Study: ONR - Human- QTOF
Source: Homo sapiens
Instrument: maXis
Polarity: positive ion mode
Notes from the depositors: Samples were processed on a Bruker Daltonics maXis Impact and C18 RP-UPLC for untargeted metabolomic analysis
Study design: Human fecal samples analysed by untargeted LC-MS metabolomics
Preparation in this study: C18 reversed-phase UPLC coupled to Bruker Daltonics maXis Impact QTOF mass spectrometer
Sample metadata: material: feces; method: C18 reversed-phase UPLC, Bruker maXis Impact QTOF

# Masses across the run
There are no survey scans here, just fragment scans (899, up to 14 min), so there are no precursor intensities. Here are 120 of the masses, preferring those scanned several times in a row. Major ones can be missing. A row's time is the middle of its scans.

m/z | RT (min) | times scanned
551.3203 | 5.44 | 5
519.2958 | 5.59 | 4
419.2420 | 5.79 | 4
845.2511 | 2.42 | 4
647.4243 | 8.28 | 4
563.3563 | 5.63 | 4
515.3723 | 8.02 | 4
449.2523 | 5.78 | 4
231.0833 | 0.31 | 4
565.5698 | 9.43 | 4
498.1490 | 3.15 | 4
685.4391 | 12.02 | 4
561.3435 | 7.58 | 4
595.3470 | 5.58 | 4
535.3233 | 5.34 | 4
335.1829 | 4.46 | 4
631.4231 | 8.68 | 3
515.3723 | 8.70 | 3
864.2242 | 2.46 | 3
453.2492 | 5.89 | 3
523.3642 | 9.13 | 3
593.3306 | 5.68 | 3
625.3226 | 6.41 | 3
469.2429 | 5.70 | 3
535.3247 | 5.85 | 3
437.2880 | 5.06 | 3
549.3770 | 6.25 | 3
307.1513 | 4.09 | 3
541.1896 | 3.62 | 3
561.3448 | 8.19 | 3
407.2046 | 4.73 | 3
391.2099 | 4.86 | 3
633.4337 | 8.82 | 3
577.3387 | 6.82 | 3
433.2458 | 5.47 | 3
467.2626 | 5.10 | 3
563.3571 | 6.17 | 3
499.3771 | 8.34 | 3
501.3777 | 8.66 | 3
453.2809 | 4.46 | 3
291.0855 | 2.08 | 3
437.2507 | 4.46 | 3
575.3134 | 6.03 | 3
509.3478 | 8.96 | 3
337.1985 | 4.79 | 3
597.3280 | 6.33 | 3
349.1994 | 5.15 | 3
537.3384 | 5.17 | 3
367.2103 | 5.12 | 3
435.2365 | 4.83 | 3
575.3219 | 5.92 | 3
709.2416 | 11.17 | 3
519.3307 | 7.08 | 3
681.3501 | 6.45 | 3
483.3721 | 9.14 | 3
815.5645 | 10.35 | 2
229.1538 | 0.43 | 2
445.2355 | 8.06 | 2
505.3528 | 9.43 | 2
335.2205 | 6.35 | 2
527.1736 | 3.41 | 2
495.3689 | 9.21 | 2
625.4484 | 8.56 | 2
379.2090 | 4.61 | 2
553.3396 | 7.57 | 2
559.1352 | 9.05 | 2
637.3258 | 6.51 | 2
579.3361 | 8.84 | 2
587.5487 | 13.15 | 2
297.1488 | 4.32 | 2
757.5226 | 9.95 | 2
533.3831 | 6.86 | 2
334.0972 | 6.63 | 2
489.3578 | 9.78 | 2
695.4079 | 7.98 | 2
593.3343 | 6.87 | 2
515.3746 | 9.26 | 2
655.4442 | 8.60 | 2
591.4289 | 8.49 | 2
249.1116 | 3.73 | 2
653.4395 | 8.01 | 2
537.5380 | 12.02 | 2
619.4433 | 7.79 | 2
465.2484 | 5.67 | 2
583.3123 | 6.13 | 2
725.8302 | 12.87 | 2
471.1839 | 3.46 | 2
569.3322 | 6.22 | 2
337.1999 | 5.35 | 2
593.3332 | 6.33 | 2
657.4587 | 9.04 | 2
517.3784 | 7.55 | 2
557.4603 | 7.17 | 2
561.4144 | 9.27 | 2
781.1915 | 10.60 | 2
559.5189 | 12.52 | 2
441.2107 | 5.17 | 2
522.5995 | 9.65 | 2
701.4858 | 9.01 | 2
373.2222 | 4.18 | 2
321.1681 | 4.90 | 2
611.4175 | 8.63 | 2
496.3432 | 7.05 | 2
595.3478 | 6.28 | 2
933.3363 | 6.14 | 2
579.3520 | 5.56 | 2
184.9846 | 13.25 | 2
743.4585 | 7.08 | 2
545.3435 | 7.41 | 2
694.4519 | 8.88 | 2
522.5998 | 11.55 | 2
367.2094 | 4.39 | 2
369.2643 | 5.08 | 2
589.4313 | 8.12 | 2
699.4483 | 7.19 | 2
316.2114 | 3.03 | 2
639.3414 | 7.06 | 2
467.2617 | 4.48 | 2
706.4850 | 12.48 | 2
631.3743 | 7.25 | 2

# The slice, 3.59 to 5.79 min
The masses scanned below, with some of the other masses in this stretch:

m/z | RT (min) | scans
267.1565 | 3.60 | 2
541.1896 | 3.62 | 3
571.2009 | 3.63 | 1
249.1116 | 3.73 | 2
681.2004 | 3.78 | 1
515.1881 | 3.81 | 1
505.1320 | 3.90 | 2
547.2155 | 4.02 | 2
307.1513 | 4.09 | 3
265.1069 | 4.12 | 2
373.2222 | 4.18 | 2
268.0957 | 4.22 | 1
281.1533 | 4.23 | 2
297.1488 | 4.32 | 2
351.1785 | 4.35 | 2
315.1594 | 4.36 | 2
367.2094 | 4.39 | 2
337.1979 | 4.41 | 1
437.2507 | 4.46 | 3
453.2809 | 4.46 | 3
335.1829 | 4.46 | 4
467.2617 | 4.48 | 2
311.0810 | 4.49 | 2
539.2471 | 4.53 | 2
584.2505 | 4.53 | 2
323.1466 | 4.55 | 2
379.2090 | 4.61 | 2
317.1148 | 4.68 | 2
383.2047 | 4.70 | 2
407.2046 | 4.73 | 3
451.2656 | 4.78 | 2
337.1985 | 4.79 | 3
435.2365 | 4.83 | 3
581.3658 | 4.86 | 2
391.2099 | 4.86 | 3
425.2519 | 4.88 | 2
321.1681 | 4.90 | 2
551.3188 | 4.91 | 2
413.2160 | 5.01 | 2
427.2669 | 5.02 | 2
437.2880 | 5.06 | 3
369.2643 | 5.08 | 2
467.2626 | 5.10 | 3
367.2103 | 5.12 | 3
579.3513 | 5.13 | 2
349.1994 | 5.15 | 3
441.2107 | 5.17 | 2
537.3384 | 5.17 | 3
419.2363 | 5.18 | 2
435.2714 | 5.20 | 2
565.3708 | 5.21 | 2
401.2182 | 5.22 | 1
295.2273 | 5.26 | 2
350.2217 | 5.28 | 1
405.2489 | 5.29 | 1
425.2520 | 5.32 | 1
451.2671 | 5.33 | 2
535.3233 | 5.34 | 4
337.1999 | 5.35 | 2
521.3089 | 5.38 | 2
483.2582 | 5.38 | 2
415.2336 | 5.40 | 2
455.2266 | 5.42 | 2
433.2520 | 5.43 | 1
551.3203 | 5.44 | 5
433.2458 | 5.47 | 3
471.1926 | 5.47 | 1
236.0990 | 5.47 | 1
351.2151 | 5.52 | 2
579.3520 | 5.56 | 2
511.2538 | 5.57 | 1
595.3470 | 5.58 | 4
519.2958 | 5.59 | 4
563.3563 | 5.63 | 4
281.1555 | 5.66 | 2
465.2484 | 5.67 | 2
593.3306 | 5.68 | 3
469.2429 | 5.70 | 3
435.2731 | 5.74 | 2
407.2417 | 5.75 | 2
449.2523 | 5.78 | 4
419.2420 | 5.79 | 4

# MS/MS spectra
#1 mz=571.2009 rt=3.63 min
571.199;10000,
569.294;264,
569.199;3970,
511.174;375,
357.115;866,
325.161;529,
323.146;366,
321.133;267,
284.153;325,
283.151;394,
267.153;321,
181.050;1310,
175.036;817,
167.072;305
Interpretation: Tentative composition C26H35O14+. This scan alone may not settle the call.

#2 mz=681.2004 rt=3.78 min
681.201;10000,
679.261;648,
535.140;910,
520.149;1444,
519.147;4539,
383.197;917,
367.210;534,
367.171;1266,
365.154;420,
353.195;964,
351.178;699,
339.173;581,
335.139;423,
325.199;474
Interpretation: Tentative composition C29H38NaO17+.
Peak assignments:
  m/z 519.147 C23H28NaO12+
  m/z 535.140 C23H28NaO13+
  m/z 681.201 precursor

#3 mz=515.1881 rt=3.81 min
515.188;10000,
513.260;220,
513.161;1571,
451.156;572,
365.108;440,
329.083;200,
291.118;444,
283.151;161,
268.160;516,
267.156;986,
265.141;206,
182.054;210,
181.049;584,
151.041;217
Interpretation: Tentative composition C25H32NaO10+.
Peak assignments:
  m/z 267.156 C13H24NaO4+
  m/z 291.118 C14H20NaO5+
  m/z 329.083 C12H18NaO9+
  m/z 515.188 precursor

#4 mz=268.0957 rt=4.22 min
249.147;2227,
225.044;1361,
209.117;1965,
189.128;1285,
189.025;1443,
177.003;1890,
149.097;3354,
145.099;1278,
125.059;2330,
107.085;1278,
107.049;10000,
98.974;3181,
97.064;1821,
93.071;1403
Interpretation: Small ions: 93.071 C7H9+.

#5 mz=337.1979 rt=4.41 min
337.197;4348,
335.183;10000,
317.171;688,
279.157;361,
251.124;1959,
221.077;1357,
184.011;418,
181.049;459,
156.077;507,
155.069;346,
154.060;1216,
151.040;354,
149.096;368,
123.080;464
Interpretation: Tentative composition C17H30NaO5+. This scan alone may not settle the call.

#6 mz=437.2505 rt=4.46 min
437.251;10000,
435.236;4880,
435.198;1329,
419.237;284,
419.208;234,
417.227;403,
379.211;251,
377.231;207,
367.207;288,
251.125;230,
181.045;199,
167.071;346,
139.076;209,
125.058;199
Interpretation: Tentative composition C22H38NaO7+. This scan alone may not settle the call.

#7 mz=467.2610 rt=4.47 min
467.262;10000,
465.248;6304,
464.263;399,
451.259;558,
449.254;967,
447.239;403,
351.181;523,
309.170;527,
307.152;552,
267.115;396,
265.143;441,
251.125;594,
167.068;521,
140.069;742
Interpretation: Unknown.

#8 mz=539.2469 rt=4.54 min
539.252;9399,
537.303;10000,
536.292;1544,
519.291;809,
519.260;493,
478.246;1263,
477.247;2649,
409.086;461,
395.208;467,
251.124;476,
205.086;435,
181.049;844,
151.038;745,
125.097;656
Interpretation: Ion formula C25H40NaO11+; adduct and structure open. This scan alone may not settle the call.

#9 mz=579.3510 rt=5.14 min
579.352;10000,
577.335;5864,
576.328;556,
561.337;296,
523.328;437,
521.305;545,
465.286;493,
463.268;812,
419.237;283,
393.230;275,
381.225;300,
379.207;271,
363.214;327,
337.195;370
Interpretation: Candidate ion formulas, none certain: C27H51N2O11+, score 0.18; C30H52NaO9+, score 0.10.

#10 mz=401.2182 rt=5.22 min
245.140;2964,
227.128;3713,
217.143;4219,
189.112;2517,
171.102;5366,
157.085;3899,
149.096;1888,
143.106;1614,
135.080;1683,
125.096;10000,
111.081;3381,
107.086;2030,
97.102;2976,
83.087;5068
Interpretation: Tentative composition C20H33O8+. This ion alone may not settle the call.
Peak assignments:
  m/z 83.087 C6H11+
  m/z 97.102 C7H13+
  m/z 107.086 C8H11+
  m/z 111.081 C7H11O+
  m/z 125.096 C8H13O+
  m/z 135.080 C9H11O+
  m/z 143.106 C8H15O2+
  m/z 149.096 C10H13O+
  m/z 157.085 C8H13O3+
  m/z 171.102 C9H15O3+
  m/z 189.112 C9H17O4+
  m/z 217.143 C11H21O4+
  m/z 227.128 C12H19O4+
  m/z 245.140 C12H21O5+

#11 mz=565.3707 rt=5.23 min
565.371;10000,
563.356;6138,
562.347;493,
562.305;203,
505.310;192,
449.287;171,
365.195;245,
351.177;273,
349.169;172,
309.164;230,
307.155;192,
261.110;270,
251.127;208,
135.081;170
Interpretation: Candidate ion formulas, none certain: C32H53O8+, score 0.11.

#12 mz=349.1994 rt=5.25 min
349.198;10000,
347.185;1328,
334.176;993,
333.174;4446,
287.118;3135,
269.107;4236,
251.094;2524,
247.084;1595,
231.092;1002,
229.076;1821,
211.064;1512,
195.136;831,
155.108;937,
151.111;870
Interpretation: Tentative composition C18H30NaO5+. This scan alone may not settle the call. Much of the strong signal is not assigned to this ion.

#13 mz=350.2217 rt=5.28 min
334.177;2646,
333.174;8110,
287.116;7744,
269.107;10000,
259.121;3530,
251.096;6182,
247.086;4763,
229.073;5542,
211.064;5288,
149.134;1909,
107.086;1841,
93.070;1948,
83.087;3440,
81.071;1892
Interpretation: Small ions: 149.134 C11H17+, 83.087 C6H11+, 81.071 C6H9+.

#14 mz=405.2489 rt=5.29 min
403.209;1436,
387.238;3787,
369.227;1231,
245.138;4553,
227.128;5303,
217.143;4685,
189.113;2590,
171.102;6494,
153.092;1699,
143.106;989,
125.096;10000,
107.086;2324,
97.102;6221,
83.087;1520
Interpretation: Tentative composition C20H37O8+.
Peak assignments:
  m/z 83.087 C6H11+
  m/z 97.102 C7H13+
  m/z 107.086 C8H11+
  m/z 125.096 C8H13O+
  m/z 143.106 C8H15O2+
  m/z 153.092 C9H13O2+
  m/z 171.102 C9H15O3+
  m/z 189.113 C9H17O4+
  m/z 217.143 C11H21O4+
  m/z 227.128 C12H19O4+
  m/z 245.138 C12H21O5+
  m/z 369.227 C20H33O6+
  m/z 387.238 C20H35O7+

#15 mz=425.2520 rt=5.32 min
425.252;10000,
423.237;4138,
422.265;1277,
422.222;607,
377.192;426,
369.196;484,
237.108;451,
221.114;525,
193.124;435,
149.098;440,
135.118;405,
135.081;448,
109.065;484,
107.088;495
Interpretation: Small ions: 135.118 C10H15+.

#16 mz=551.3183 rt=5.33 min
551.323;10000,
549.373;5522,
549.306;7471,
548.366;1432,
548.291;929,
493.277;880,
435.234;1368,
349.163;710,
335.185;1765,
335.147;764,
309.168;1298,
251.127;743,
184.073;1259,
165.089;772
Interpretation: Tentative composition C28H48NaO9+.

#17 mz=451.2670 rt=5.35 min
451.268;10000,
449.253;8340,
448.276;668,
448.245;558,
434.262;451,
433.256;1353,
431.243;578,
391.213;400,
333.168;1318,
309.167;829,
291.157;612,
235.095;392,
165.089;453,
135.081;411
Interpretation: Tentative composition C23H40NaO7+. This scan alone may not settle the call.

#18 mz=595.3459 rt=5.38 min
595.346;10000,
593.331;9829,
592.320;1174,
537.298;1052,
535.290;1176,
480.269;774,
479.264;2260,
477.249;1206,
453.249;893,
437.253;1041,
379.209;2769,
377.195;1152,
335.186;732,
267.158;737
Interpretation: Tentative composition C30H52NaO10+.

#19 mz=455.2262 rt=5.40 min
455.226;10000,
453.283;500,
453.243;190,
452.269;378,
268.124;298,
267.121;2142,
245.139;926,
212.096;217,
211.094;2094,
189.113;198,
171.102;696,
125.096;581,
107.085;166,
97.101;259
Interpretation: Tentative composition C21H36NaO9+.
Peak assignments:
  m/z 97.101 C7H13+
  m/z 125.096 C8H13O+
  m/z 171.102 C9H15O3+
  m/z 189.113 C9H17O4+
  m/z 211.094 C9H16NaO4+
  m/z 455.226 precursor

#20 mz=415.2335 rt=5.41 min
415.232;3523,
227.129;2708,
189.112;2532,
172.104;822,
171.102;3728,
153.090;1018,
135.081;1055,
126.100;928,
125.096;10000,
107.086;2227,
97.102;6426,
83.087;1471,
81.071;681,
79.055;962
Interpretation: Tentative composition C21H35O8+.
Peak assignments:
  m/z 79.055 C6H7+
  m/z 81.071 C6H9+
  m/z 83.087 C6H11+
  m/z 97.102 C7H13+
  m/z 107.086 C8H11+
  m/z 125.096 C8H13O+
  m/z 135.081 C9H11O+
  m/z 153.090 C9H13O2+
  m/z 171.102 C9H15O3+
  m/z 189.112 C9H17O4+
  m/z 227.129 C12H19O4+
  m/z 415.232 precursor

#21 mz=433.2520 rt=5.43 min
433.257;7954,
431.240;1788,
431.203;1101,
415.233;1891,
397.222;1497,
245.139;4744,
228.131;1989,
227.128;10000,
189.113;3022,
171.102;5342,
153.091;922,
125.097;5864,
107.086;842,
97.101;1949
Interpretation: Small ions: 107.086 C8H11+, 97.101 C7H13+.

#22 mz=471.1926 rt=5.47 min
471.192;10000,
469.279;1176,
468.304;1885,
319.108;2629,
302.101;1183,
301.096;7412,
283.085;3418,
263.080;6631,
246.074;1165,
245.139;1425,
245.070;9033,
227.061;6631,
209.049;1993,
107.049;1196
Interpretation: Candidate ion formulas, none certain: C28H27N2O5+, score 0.24; C21H32N2O8P+, score 0.08.

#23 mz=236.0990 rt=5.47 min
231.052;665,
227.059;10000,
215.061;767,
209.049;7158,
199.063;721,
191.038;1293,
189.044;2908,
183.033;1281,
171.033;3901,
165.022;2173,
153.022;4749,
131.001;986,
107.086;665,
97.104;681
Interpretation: Likely calcium adduct ion: CaC8H22NO2S+.

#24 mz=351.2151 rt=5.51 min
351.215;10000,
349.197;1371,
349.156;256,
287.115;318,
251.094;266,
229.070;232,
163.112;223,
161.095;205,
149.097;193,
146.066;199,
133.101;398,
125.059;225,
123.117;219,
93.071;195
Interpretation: Tentative composition C20H31O5+. This scan alone may not settle the call.

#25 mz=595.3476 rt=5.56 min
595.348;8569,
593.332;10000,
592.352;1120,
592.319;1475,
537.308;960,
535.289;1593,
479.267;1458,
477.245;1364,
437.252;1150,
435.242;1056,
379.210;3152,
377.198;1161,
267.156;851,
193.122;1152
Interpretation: Tentative composition C30H52NaO10+.

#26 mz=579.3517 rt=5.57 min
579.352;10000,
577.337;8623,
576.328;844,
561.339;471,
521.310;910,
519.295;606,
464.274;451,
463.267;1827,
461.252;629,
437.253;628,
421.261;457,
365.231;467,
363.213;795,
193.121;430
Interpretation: Candidate ion formulas, none certain: C32H51O9+, score 0.53; C30H52NaO9+, score 0.35. Top candidate: [M+H]+ of C32H50O9. If C32H51O9+: fragments: 561.339 C32H49O8+, 521.310 C29H45O8+, 519.295 C29H43O8+, 463.267 C26H39O7+, 461.252 C26H37O7+, 437.253 C24H37O7+, 421.261 C24H37O6+, 365.231 C21H33O5+, 363.213 C21H31O5+, 193.121 C12H17O2+.

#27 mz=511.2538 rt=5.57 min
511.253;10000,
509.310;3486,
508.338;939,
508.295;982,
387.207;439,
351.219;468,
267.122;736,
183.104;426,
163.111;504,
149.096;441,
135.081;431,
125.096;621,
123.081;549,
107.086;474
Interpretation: Tentative composition C24H40NaO10+. This scan alone may not settle the call.
Peak assignments:
  m/z 107.086 C8H11+
  m/z 123.081 C8H11O+
  m/z 135.081 C9H11O+
  m/z 149.096 C10H13O+
  m/z 183.104 C10H15O3+
  m/z 351.219 C20H31O5+
  m/z 511.253 precursor

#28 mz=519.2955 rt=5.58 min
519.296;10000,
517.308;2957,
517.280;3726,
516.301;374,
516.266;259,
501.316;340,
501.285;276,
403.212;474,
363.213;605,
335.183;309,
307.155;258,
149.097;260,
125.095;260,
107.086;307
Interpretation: Tentative composition C27H44NaO8+. This scan alone may not settle the call.

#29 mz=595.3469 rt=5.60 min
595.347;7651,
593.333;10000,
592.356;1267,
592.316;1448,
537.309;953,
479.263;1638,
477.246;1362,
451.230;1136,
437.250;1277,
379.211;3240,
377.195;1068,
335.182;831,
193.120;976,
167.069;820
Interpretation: Tentative composition C30H52NaO10+.

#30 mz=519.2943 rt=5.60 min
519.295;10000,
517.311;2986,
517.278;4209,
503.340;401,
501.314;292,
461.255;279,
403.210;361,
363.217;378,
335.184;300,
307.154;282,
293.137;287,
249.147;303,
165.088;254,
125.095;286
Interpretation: Tentative composition C27H44NaO8+. This scan alone may not settle the call.

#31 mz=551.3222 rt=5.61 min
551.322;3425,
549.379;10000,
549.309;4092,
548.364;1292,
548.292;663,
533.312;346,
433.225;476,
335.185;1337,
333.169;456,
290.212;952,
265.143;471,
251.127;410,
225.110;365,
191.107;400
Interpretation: Tentative composition C28H48NaO9+.

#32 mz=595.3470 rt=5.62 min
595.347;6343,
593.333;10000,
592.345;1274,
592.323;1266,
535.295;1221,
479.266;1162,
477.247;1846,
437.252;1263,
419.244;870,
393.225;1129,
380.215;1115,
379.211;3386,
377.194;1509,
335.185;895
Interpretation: Tentative composition C30H52NaO10+.

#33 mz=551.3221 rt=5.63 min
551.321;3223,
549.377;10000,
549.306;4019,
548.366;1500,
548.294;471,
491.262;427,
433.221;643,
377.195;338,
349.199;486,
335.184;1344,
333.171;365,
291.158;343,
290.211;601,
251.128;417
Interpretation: Tentative composition C28H48NaO9+.

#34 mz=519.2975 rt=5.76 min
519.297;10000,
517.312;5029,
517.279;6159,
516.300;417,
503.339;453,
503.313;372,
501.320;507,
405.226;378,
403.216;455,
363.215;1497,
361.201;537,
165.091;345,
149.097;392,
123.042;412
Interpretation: Tentative composition C27H44NaO8+. This scan alone may not settle the call.

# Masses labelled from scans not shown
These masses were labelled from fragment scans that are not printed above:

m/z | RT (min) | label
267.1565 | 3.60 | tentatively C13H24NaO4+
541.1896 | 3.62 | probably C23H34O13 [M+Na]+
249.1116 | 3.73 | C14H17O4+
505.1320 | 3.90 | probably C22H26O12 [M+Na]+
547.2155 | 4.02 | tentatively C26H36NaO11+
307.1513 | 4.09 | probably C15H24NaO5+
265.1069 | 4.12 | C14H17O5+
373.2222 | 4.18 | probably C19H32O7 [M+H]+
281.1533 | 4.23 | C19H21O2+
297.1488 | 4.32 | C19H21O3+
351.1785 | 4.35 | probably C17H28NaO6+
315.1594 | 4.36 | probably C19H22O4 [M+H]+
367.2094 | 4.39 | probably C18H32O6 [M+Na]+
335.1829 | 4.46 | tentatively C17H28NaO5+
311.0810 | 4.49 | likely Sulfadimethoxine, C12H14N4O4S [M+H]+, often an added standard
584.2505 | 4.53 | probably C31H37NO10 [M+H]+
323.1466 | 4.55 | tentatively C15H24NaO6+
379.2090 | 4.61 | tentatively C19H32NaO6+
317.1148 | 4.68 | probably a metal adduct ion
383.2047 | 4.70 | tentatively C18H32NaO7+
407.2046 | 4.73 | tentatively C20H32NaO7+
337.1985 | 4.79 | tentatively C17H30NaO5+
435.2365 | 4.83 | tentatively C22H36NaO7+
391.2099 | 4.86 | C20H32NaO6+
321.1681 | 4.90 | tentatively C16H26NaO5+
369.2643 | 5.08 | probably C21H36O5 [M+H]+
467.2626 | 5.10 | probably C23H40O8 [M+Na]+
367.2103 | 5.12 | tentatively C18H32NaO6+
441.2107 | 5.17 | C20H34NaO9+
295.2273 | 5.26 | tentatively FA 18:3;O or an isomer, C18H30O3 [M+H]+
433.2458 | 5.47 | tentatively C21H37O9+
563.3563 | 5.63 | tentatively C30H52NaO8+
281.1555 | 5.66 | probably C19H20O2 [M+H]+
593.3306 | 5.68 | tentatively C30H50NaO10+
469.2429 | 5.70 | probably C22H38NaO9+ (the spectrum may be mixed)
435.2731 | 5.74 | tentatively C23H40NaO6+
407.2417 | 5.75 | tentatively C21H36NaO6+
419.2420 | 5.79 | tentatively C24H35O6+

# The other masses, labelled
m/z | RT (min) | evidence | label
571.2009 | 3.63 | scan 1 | tentatively C26H35O14+
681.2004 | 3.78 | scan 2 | tentatively C29H38NaO17+
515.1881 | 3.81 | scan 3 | tentatively C25H32NaO10+
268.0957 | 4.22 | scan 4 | not assigned
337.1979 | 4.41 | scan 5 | tentatively C17H30NaO5+
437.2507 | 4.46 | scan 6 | tentatively C22H38NaO7+
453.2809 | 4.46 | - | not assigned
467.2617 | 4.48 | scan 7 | not assigned
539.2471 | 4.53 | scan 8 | probably C25H40NaO11+
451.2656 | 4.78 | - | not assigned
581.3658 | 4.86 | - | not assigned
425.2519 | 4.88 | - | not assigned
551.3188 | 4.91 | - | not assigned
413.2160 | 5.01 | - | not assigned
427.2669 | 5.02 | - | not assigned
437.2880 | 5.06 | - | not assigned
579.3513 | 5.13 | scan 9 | not assigned
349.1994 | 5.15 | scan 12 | tentatively C18H30NaO5+ (the spectrum may be mixed)
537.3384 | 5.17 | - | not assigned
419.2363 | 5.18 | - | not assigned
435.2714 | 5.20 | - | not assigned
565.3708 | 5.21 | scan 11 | not assigned
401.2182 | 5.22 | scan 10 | tentatively C20H33O8+
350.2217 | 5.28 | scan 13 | not assigned
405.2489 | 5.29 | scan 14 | tentatively C20H37O8+
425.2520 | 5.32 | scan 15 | not assigned
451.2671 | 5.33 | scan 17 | tentatively C23H40NaO7+
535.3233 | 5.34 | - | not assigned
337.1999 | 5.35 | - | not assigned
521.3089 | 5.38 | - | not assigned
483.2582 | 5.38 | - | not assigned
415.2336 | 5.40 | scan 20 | tentatively C21H35O8+
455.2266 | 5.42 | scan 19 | tentatively C21H36NaO9+
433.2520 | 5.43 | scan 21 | not assigned
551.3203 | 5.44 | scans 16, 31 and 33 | tentatively C28H48NaO9+
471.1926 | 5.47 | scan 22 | not assigned
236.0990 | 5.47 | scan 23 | probably a calcium adduct ion
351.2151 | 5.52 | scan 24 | tentatively C20H31O5+
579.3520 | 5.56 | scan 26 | not assigned
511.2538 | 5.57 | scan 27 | tentatively C24H40NaO10+
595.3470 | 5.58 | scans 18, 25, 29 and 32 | tentatively C30H52NaO10+
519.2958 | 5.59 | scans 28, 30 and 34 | tentatively C27H44NaO8+
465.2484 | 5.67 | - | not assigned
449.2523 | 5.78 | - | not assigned